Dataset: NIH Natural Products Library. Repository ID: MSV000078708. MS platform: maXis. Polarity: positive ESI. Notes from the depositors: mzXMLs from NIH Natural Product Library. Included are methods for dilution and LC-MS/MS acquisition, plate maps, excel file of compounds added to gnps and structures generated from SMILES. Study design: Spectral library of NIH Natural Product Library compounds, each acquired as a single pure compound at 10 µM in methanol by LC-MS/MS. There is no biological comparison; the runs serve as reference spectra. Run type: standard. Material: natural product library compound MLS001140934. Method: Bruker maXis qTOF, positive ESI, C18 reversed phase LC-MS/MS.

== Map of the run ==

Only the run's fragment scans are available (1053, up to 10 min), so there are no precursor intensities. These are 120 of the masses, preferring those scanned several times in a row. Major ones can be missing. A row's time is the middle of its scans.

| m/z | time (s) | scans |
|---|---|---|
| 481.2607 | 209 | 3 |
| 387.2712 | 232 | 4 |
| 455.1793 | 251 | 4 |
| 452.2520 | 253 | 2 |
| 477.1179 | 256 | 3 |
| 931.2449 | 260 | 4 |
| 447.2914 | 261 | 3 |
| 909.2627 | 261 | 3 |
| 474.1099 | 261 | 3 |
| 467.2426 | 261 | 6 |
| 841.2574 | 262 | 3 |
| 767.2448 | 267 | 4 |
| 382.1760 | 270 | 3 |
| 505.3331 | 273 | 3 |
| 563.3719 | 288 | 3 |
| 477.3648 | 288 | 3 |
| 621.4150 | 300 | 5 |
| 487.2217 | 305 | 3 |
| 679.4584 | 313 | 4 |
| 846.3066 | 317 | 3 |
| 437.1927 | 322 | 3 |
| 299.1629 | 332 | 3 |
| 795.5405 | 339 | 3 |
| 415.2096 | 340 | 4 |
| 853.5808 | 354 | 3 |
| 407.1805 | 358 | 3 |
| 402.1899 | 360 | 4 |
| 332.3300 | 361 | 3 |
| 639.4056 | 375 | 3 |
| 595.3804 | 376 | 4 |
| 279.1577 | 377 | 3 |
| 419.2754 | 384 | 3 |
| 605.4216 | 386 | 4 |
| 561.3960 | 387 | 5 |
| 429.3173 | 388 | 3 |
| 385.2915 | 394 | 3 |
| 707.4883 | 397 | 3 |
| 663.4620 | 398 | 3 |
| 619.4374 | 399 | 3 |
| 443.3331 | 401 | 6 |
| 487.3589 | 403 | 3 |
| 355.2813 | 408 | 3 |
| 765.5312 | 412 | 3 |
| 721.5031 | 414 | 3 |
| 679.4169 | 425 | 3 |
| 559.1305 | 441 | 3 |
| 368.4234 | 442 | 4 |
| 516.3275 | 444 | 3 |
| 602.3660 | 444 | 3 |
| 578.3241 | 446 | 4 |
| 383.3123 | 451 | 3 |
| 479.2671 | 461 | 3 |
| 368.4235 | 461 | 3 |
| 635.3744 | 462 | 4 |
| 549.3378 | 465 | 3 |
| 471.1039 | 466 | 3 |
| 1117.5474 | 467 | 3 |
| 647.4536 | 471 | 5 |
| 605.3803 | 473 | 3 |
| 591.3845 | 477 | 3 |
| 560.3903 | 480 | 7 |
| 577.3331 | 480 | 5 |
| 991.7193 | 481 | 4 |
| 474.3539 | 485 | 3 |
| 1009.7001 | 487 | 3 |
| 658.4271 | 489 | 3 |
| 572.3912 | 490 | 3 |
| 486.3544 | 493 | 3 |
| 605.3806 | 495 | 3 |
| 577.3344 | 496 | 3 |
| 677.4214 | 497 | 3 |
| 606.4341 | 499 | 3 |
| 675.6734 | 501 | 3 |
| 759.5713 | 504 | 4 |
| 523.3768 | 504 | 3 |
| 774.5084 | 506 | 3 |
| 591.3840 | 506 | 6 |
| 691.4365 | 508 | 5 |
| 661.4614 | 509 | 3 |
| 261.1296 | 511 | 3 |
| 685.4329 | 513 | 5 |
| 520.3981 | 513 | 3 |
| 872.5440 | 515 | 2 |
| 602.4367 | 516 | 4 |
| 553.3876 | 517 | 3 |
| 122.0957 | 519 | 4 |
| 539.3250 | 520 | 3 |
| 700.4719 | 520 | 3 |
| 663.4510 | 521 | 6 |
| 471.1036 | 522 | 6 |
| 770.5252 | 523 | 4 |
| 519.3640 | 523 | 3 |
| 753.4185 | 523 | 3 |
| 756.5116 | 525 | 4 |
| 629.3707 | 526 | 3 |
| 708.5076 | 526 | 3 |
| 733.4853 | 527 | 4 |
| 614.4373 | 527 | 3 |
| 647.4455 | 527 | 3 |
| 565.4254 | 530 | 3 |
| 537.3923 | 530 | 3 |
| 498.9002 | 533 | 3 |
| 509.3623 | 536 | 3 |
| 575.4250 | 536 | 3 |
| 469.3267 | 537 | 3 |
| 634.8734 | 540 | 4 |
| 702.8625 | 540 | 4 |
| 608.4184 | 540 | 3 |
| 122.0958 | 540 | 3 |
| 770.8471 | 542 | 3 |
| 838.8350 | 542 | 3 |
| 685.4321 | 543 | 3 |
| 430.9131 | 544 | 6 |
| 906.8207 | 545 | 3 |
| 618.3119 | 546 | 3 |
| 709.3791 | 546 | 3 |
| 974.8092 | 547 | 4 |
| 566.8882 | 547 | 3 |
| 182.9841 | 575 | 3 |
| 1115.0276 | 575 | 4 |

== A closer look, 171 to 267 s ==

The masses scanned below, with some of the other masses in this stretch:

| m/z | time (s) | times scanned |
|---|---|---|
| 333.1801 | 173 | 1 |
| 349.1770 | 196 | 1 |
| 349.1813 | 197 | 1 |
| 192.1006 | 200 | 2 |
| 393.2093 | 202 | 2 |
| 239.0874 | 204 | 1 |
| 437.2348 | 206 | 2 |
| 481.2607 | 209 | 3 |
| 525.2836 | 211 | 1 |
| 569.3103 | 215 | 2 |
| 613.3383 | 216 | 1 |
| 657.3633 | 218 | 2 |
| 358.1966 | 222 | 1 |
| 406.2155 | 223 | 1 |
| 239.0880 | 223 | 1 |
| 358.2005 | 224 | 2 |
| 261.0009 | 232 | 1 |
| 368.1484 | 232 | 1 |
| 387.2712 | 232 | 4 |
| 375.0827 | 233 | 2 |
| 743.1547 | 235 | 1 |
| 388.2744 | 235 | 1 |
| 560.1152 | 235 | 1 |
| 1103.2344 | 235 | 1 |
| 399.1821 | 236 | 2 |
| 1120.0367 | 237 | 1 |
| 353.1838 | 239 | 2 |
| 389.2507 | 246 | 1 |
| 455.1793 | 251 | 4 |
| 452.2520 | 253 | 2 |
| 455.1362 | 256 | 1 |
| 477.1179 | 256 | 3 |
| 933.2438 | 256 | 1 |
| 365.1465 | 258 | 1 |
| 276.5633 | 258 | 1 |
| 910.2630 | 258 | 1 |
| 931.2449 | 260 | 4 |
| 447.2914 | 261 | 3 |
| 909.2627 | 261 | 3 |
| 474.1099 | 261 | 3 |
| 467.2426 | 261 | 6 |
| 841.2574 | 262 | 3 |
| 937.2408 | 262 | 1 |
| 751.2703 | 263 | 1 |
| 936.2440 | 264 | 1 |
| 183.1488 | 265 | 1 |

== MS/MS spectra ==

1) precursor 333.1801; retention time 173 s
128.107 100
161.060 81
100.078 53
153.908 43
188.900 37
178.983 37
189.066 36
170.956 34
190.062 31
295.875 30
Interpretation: Ion formula probably C18H25N2O4+. Much of the strong signal is not assigned to this ion.

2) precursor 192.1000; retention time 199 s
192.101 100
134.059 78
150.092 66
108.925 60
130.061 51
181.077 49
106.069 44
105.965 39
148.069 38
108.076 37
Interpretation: Ion formula probably C11H14NO2+. Much of the strong signal is not assigned to this ion.

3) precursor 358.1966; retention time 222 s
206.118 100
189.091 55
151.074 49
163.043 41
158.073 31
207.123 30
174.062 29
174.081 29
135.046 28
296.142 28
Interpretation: Ion formula probably C21H28NO4+. Much of the strong signal is not assigned to this ion.

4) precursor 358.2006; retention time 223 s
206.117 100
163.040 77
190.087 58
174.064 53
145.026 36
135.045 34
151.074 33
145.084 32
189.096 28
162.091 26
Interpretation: The ion is C21H28NO4+.

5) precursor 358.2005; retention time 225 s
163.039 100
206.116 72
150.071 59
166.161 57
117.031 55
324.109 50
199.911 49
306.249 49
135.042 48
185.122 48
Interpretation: The ion is C21H28NO4+. A better scan would help confirm this. Much of the strong signal is not assigned to this ion.

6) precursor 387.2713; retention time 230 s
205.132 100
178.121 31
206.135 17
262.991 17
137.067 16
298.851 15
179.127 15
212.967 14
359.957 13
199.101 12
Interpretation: Ion formula probably C20H36N4NaO2+. A better scan would help confirm this. Confidence 0.88.
Peaks:
- m/z 137.067 C5H10N2NaO+

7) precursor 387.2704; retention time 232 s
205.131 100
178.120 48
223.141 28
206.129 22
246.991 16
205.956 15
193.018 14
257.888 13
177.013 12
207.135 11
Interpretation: Ion formula probably C20H36N4NaO2+. A better scan would help confirm this. Confidence 0.64.
Peaks:
- m/z 178.120 C9H17NNaO+
- m/z 205.131 C10H18N2NaO+ (C10H18N2O lost)
- m/z 223.141 C10H20N2NaO2+ (C10H16N2 lost)

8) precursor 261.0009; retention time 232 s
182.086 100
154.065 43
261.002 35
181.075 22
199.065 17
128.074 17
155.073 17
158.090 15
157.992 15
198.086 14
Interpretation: C12H10BrN2+; most likely C12H9BrN2 as [M+H]+. No structure assigned. Much of the strong signal is not assigned to this ion.

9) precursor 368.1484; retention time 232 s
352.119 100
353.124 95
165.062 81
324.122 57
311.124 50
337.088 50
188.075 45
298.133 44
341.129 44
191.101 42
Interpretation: C21H22NO5+; most likely C21H21NO5 as [M+H]+. No structure assigned.

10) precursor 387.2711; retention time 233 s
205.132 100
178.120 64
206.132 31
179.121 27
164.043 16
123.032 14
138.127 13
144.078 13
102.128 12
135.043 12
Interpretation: Ion formula probably C20H36N4NaO2+. A better scan would help confirm this. Confidence 0.89.
Peaks:
- m/z 102.128 C6H16N+
- m/z 164.043 C5H7N3NaO2+
- m/z 178.120 C9H17NNaO+

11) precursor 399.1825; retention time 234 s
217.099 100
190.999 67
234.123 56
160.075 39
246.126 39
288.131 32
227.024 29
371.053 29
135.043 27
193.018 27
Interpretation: [M+H]+ of C21H23FN4O3; probably O=C(CCNC(=O)N1CC2CC(C1)c1cccc(=O)n1C2)Nc1ccc(F)cc1 or a near isomer. Confidence 0.73.
Ranked candidates for C21H23FN4O3 [M+H]+:
- O=C(CCNC(=O)N1CC2CC(C1)c1cccc(=O)n1C2)Nc1ccc(F)cc1, p=0.43
- none of these, p=0.57

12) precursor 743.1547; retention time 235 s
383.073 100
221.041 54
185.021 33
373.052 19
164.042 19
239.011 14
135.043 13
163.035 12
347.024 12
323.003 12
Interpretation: Candidate ion formulas, none certain: C33H31N2O18+, score 0.10. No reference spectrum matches.

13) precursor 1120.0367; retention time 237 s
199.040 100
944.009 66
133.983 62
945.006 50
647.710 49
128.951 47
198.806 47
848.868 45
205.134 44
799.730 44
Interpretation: Neutral losses: C6H8O6 to 944.009. No formula scored well. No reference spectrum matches.

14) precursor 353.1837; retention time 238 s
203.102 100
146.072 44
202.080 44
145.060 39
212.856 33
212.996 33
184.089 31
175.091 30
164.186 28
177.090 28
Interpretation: Ion formula probably C21H25N2O3+. Much of the strong signal is not assigned to this ion.

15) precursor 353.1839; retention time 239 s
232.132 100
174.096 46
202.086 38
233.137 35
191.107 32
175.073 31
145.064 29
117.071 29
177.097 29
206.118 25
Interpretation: [M+H]+ of C21H24N2O3, probably CC1c2cc3c(cc2CCN1CC(=O)Nc1ccccc1)OCCCO3. Confidence 0.83. Class: Carboxylic acids and derivatives.
Peaks:
- m/z 117.071 C9H9+
- m/z 145.064 C10H9O+
- m/z 191.107 C12H15O2+ (C9H10N2O lost)
- m/z 202.086 C12H12NO2+ (C9H13NO lost)
- m/z 206.118 C12H16NO2+ (C9H9NO lost)
- m/z 232.132 C14H18NO2+ (C7H7NO lost)
Ranked candidates for C21H24N2O3 [M+H]+:
- CC1c2cc3c(cc2CCN1CC(=O)Nc1ccccc1)OCCCO3, p=0.83
- none of these, p=0.17

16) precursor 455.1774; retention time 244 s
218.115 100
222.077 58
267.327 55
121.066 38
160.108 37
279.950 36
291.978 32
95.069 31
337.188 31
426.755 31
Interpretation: [M+H]+ of C24H26N2O7; best candidate, uncertain: COC(=O)c1cc(NC(=O)CN2CCc3cc4c(cc3C2)OCCCO4)cc(C(=O)OC)c1. A better scan would help confirm this. Confidence 0.54.
Peaks:
- m/z 121.066 C8H9O+
- m/z 222.077 C11H12NO4+
Ranked candidates for C24H26N2O7 [M+H]+:
- COC(=O)c1cc(NC(=O)CN2CCc3cc4c(cc3C2)OCCCO4)cc(C(=O)OC)c1, p=0.54
- none of these, p=0.46

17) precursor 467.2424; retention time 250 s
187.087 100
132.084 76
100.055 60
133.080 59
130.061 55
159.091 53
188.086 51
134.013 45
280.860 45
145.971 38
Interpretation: C29H31N4O2+; most likely C29H30N4O2 as [M+H]+. No structure assigned. Much of the strong signal is not assigned to this ion.

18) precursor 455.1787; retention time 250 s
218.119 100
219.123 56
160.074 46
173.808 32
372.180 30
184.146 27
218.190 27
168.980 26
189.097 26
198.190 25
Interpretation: [M+H]+ of C24H26N2O7, probably COC(=O)c1cc(NC(=O)CN2CCc3cc4c(cc3C2)OCCCO4)cc(C(=O)OC)c1. Confidence 0.83.
Peaks:
- m/z 218.119 C13H16NO2+
- m/z 219.123 C10H19O5+
- m/z 372.180 C21H26NO5+ (C3HNO2 lost)
Ranked candidates for C24H26N2O7 [M+H]+:
- COC(=O)c1cc(NC(=O)CN2CCc3cc4c(cc3C2)OCCCO4)cc(C(=O)OC)c1, p=0.83
- none of these, p=0.17

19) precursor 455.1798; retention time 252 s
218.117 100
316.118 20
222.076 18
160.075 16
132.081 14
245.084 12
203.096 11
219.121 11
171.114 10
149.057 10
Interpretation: [M+H]+ of C24H26N2O7: COC(=O)c1cc(NC(=O)CN2CCc3cc4c(cc3C2)OCCCO4)cc(C(=O)OC)c1. Confidence 0.98. Class: Benzene and substituted derivatives.
Peaks:
- m/z 132.081 C9H10N+
- m/z 149.057 C4H9N2O4+
- m/z 160.075 C10H10NO+
- m/z 171.114 C8H15N2O2+
- m/z 218.117 C13H16NO2+
- m/z 222.076 C11H12NO4+
- m/z 316.118 C17H18NO5+ (C7H9NO2 lost)
Ranked candidates for C24H26N2O7 [M+H]+:
- COC(=O)c1cc(NC(=O)CN2CCc3cc4c(cc3C2)OCCCO4)cc(C(=O)OC)c1, p=0.98
- none of these, p=0.02

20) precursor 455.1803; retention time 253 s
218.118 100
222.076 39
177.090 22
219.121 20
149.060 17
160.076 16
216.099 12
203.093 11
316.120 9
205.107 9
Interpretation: Level 3: C24H26N2O7 | [M+H]+ | c1c(NC(=O)CN2CCc3cc4c(cc3C2)OCCCO4)cc(C(=O)OC)cc1C(=O)OC or isomer. Class: Benzenoids > Benzene and substituted derivatives.
Peaks:
- m/z 149.060 C9H9O2+
- m/z 160.076 C10H10NO+
- m/z 177.090 C11H13O2+
- m/z 203.093 C9H15O5+
- m/z 205.107 C9H17O5+
- m/z 218.118 C13H16NO2+
- m/z 222.076 C11H12NO4+

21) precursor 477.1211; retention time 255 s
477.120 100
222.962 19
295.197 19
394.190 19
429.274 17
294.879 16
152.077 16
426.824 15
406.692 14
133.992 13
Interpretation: The ion is C24H23ClN2NaO5+. This ion alone may not settle the call.

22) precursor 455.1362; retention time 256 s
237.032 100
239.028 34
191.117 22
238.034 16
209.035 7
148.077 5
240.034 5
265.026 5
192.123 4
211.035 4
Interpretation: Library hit: c12cccc(=O)n1CC1CC2CN(C(=O)Cc2c(C)c3cc(Cl)c(OC)cc3oc2=O)C1; C24H23ClN2O5; [M+H]+. Belongs to Alkaloids and derivatives / Lupin alkaloids.
Peaks:
- m/z 148.077 C9H10NO+
- m/z 191.117 C11H15N2O+
- m/z 211.035 C8H7N2O5+
- m/z 239.028 C15H8ClO+

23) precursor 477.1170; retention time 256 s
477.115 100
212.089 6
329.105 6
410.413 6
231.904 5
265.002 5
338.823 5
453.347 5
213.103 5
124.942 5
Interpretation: Appears at about the same time as scan 22, and the two masses fit one molecule, C24H23ClN2O5, as [M+H]+ there and [M+Na]+ here. That would make the ion C24H23ClN2NaO5+.

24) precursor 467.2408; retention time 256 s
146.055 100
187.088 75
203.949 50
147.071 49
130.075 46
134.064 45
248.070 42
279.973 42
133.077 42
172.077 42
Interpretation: Ion formula probably C29H31N4O2+. A better scan would help confirm this. Much of the strong signal is not assigned to this ion.

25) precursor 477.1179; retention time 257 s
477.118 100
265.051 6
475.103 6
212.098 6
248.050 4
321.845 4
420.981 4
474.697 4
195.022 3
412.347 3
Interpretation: Comes out with scan 22, and the two masses fit one molecule, C24H23ClN2O5, as [M+H]+ there and [M+Na]+ here. So this ion is probably C24H23ClN2NaO5+.

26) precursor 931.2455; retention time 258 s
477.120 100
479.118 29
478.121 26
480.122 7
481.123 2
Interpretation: Appears at about the same time as scan 22, and together they fit one molecule, C24H23ClN2O5, as [M+H]+ there and [2M+Na]+ here. [2M+Na]+ of C24H23ClN2O5; best candidate, uncertain: COc1cc2oc(=O)c(CC(=O)N3CC4CC(C3)c3cccc(=O)n3C4)c(C)c2cc1Cl. Confidence 0.54. Class: Lupin alkaloids. This ion alone may not settle the call.

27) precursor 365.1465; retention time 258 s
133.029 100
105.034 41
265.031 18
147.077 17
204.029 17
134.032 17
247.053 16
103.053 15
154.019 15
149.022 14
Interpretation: [M+H]+ of C21H20N2O4; probably CCc1ccccc1NC(=O)C1CCC(=O)N1C1OC(=O)c2ccccc21 or a near isomer. Confidence 0.79.
Peaks:
- m/z 103.053 C8H7+
- m/z 105.034 C7H5O+
- m/z 133.029 C8H5O2+
- m/z 147.077 C5H11N2O3+
- m/z 204.029 C10H6NO4+ (C11H15N lost)
Ranked candidates for C21H20N2O4 [M+H]+:
- CCc1ccccc1NC(=O)C1CCC(=O)N1C1OC(=O)c2ccccc21, p=0.18
- Cc1ccc(NC(=O)C2CCC(=O)N2C2OC(=O)c3ccccc32)c(C)c1, p=0.05
- Cc1ccc(C)c(NC(=O)C2CCC(=O)N2C2OC(=O)c3ccccc32)c1, p=0.05
- Cc1ccc(NC(=O)C2CCC(=O)N2C2OC(=O)c3ccccc32)cc1C, p=0.04
- none of these, p=0.68

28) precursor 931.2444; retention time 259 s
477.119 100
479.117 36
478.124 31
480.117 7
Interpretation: Comes out with scan 22, and together they fit one molecule, C24H23ClN2O5, as [M+H]+ there and [2M+Na]+ here. [2M+Na]+ of C24H23ClN2O5; best candidate, uncertain: COc1cc2oc(=O)c(CC(=O)N3CC4CC(C3)c3cccc(=O)n3C4)c(C)c2cc1Cl. Confidence 0.55. Class: Lupin alkaloids. This ion alone may not settle the call.

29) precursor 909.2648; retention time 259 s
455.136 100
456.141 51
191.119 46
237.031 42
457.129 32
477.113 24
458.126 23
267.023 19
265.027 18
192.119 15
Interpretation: Elutes with scan 22, and together they fit one molecule, C24H23ClN2O5, as [M+H]+ there and [2M+H]+ here. The ion is then C48H47Cl2N4O10+.

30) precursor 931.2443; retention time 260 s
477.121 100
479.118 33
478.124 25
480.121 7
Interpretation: Elutes with scan 22, and the two masses fit one molecule, C24H23ClN2O5, as [M+H]+ there and [2M+Na]+ here. [2M+Na]+ of C24H23ClN2O5; best candidate, uncertain: COc1cc2oc(=O)c(CC(=O)N3CC4CC(C3)c3cccc(=O)n3C4)c(C)c2cc1Cl. Confidence 0.55. Class: Lupin alkaloids. This ion alone may not settle the call.

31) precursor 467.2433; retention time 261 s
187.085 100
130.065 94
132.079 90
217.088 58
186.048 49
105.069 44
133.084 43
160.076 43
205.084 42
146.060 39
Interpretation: C29H31N4O2+; most likely C29H30N4O2 as [M+H]+. No structure assigned. Confidence 0.75. Class: Carboxylic acids and derivatives.
Peaks:
- m/z 105.069 C8H9+
- m/z 130.065 C9H8N+
- m/z 132.079 C4H10N3O2+
- m/z 146.060 C9H8NO+
- m/z 160.076 C10H10NO+
- m/z 187.085 C11H11N2O+
Ranked candidates for C29H30N4O2 [M+H]+:
- CC(NC(=O)C(Cc1c[nH]c2ccccc12)NC(=O)C1Cc2ccccc2CN1)c1ccccc1, p=0.20
- Cc1ccc(CNC(=O)C(Cc2c[nH]c3ccccc23)NC(=O)C2Cc3ccccc3CN2)cc1, p=0.14
- CCc1ccc(NC(=O)C(Cc2c[nH]c3ccccc23)NC(=O)C2Cc3ccccc3CN2)cc1, p=0.12
- Cc1ccc(NC(=O)C(Cc2c[nH]c3ccccc23)NC(=O)C2Cc3ccccc3CN2)cc1C, p=0.06
- Cc1cc(C)cc(NC(=O)C(Cc2c[nH]c3ccccc23)NC(=O)C2Cc3ccccc3CN2)c1, p=0.05
- none of these, p=0.43

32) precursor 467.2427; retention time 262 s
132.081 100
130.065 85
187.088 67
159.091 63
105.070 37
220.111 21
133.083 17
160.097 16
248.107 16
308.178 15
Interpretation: C29H31N4O2+; most likely C29H30N4O2 as [M+H]+. No structure assigned. Confidence 0.90. Class: Carboxylic acids and derivatives.
Peaks:
- m/z 105.070 C8H9+
- m/z 130.065 C9H8N+
- m/z 132.081 C9H10N+
- m/z 159.091 C10H11N2+
- m/z 187.088 C11H11N2O+
- m/z 248.107 C17H14NO+
- m/z 308.178 C19H22N3O+ (C10H9NO lost)
Ranked candidates for C29H30N4O2 [M+H]+:
- Cc1ccc(CNC(=O)C(Cc2c[nH]c3ccccc23)NC(=O)C2Cc3ccccc3CN2)cc1, p=0.19
- CC(NC(=O)C(Cc1c[nH]c2ccccc12)NC(=O)C1Cc2ccccc2CN1)c1ccccc1, p=0.19
- CCc1ccc(NC(=O)C(Cc2c[nH]c3ccccc23)NC(=O)C2Cc3ccccc3CN2)cc1, p=0.10
- Cc1cc(C)cc(NC(=O)C(Cc2c[nH]c3ccccc23)NC(=O)C2Cc3ccccc3CN2)c1, p=0.05
- Cc1ccc(NC(=O)C(Cc2c[nH]c3ccccc23)NC(=O)C2Cc3ccccc3CN2)cc1C, p=0.05
- none of these, p=0.42

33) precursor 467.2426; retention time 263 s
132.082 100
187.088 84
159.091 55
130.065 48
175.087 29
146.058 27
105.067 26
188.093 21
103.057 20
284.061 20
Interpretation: C29H31N4O2+; most likely C29H30N4O2 as [M+H]+. No structure assigned. Confidence 0.84. Class: Carboxylic acids and derivatives.
Peaks:
- m/z 105.067 C3H9N2O2+
- m/z 130.065 C9H8N+
- m/z 132.082 C9H10N+
- m/z 159.091 C10H11N2+
- m/z 175.087 C10H11N2O+
- m/z 187.088 C11H11N2O+
Ranked candidates for C29H30N4O2 [M+H]+:
- CC(NC(=O)C(Cc1c[nH]c2ccccc12)NC(=O)C1Cc2ccccc2CN1)c1ccccc1, p=0.14
- Cc1ccc(CNC(=O)C(Cc2c[nH]c3ccccc23)NC(=O)C2Cc3ccccc3CN2)cc1, p=0.13
- CCc1ccc(NC(=O)C(Cc2c[nH]c3ccccc23)NC(=O)C2Cc3ccccc3CN2)cc1, p=0.12
- Cc1ccc(NC(=O)C(Cc2c[nH]c3ccccc23)NC(=O)C2Cc3ccccc3CN2)c(C)c1, p=0.07
- Cc1cc(C)cc(NC(=O)C(Cc2c[nH]c3ccccc23)NC(=O)C2Cc3ccccc3CN2)c1, p=0.05
- none of these, p=0.49

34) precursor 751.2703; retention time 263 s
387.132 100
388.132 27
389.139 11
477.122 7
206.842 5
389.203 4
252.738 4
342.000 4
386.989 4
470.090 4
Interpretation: C42H40N4NaO8+; most likely C21H23N3O4 as [2M+Na]+. No structure assigned. This ion alone may not settle the call. Confidence 0.85.

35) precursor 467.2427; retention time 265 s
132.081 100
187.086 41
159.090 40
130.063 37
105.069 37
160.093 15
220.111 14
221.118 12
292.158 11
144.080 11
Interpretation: [M+H]+ of C29H30N4O2; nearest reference C1(C(=O)NC(Cc2c[nH]c3ccccc23)C(=O)NC(C)c2ccccc2)Cc2ccccc2CN1, or a close isomer. Belongs to Organic acids and derivatives / Carboxylic acids and derivatives.
Peaks:
- m/z 105.069 C8H9+
- m/z 130.063 C4H8N3O2+
- m/z 132.081 C9H10N+
- m/z 144.080 C10H10N+
- m/z 159.090 C5H11N4O2+
- m/z 187.086 C11H11N2O+

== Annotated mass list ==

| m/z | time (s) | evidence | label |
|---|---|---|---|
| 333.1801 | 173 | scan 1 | tentatively C18H25N2O4+ (the spectrum may be mixed) |
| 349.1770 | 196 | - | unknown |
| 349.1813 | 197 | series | likely a PEG-type polymer or detergent, in a series with steps of C2H4O |
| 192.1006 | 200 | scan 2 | tentatively C11H14NO2+ (the spectrum may be mixed) |
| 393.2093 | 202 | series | likely a PEG-type polymer or detergent, in a series with steps of C2H4O |
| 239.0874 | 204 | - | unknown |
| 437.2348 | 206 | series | likely a PEG-type polymer or detergent, in a series with steps of C2H4O |
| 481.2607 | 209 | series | likely a PEG-type polymer or detergent, in a series with steps of C2H4O |
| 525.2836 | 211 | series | likely a PEG-type polymer or detergent, in a series with steps of C2H4O |
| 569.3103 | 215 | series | likely a PEG-type polymer or detergent, in a series with steps of C2H4O |
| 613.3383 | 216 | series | likely a PEG-type polymer or detergent, in a series with steps of C2H4O |
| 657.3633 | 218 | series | likely a PEG-type polymer or detergent, in a series with steps of C2H4O |
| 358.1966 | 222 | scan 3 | tentatively C21H28NO4+ (the spectrum may be mixed) |
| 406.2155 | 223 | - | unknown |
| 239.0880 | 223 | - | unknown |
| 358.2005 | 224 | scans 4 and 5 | probably C21H28NO4+ |
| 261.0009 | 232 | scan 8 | probably C12H9BrN2 [M+H]+ (the spectrum may be mixed) |
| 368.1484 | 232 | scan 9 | probably C21H21NO5 [M+H]+ |
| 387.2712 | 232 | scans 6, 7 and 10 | tentatively C20H36N4NaO2+ |
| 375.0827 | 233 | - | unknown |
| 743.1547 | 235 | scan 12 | unknown |
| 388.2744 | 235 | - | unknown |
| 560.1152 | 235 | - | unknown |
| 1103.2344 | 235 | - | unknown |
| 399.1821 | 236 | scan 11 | likely O=C(CCNC(=O)N1CC2CC(C1)c1cccc(=O)n1C2)Nc1ccc(F)cc1 or an isomer, C21H23FN4O3 [M+H]+ |
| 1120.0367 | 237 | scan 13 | unknown |
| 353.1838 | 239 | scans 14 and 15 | likely CC1c2cc3c(cc2CCN1CC(=O)Nc1ccccc1)OCCCO3, C21H24N2O3 [M+H]+ |
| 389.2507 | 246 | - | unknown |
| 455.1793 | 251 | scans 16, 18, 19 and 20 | likely COC(=O)c1cc(NC(=O)CN2CCc3cc4c(cc3C2)OCCCO4)cc(C(=O)OC)c1, C24H26N2O7 [M+H]+ |
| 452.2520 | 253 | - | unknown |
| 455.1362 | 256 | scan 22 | putatively COc1cc2oc(=O)c(CC(=O)N3CC4CC(C3)c3cccc(=O)n3C4)c(C)c2cc1Cl, C24H23ClN2O5 [M+H]+ |
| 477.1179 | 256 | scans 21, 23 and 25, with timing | probably [M+Na]+ of the molecule that gives 455.1362 (C24H23ClN2O5) |
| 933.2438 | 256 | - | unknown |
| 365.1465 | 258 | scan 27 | likely CCc1ccccc1NC(=O)C1CCC(=O)N1C1OC(=O)c2ccccc21 or an isomer, C21H20N2O4 [M+H]+ |
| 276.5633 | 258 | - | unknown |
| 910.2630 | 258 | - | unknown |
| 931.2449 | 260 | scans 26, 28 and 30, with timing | probably [2M+Na]+ of the molecule that gives 455.1362 (C24H23ClN2O5) |
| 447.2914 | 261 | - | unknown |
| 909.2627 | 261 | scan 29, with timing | probably [2M+H]+ of the molecule that gives 455.1362 (C24H23ClN2O5) |
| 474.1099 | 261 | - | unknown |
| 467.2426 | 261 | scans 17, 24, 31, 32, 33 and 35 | tentatively CC(NC(=O)C(Cc1c[nH]c2ccccc12)NC(=O)C1Cc2ccccc2CN1)c1ccccc1 or an isomer, C29H30N4O2 [M+H]+ |
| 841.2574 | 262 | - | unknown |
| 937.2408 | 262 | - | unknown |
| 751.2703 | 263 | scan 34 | probably C21H23N3O4 [2M+Na]+ |
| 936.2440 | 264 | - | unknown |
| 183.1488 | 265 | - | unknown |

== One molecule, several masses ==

- At 256 s, 4 masses probably come from one molecule, putatively COc1cc2oc(=O)c(CC(=O)N3CC4CC(C3)c3cccc(=O)n3C4)c(C)c2cc1Cl (C24H23ClN2O5): 455.1362 [M+H]+, 477.1179 [M+Na]+, 909.2627 [2M+H]+ and 931.2449 [2M+Na]+.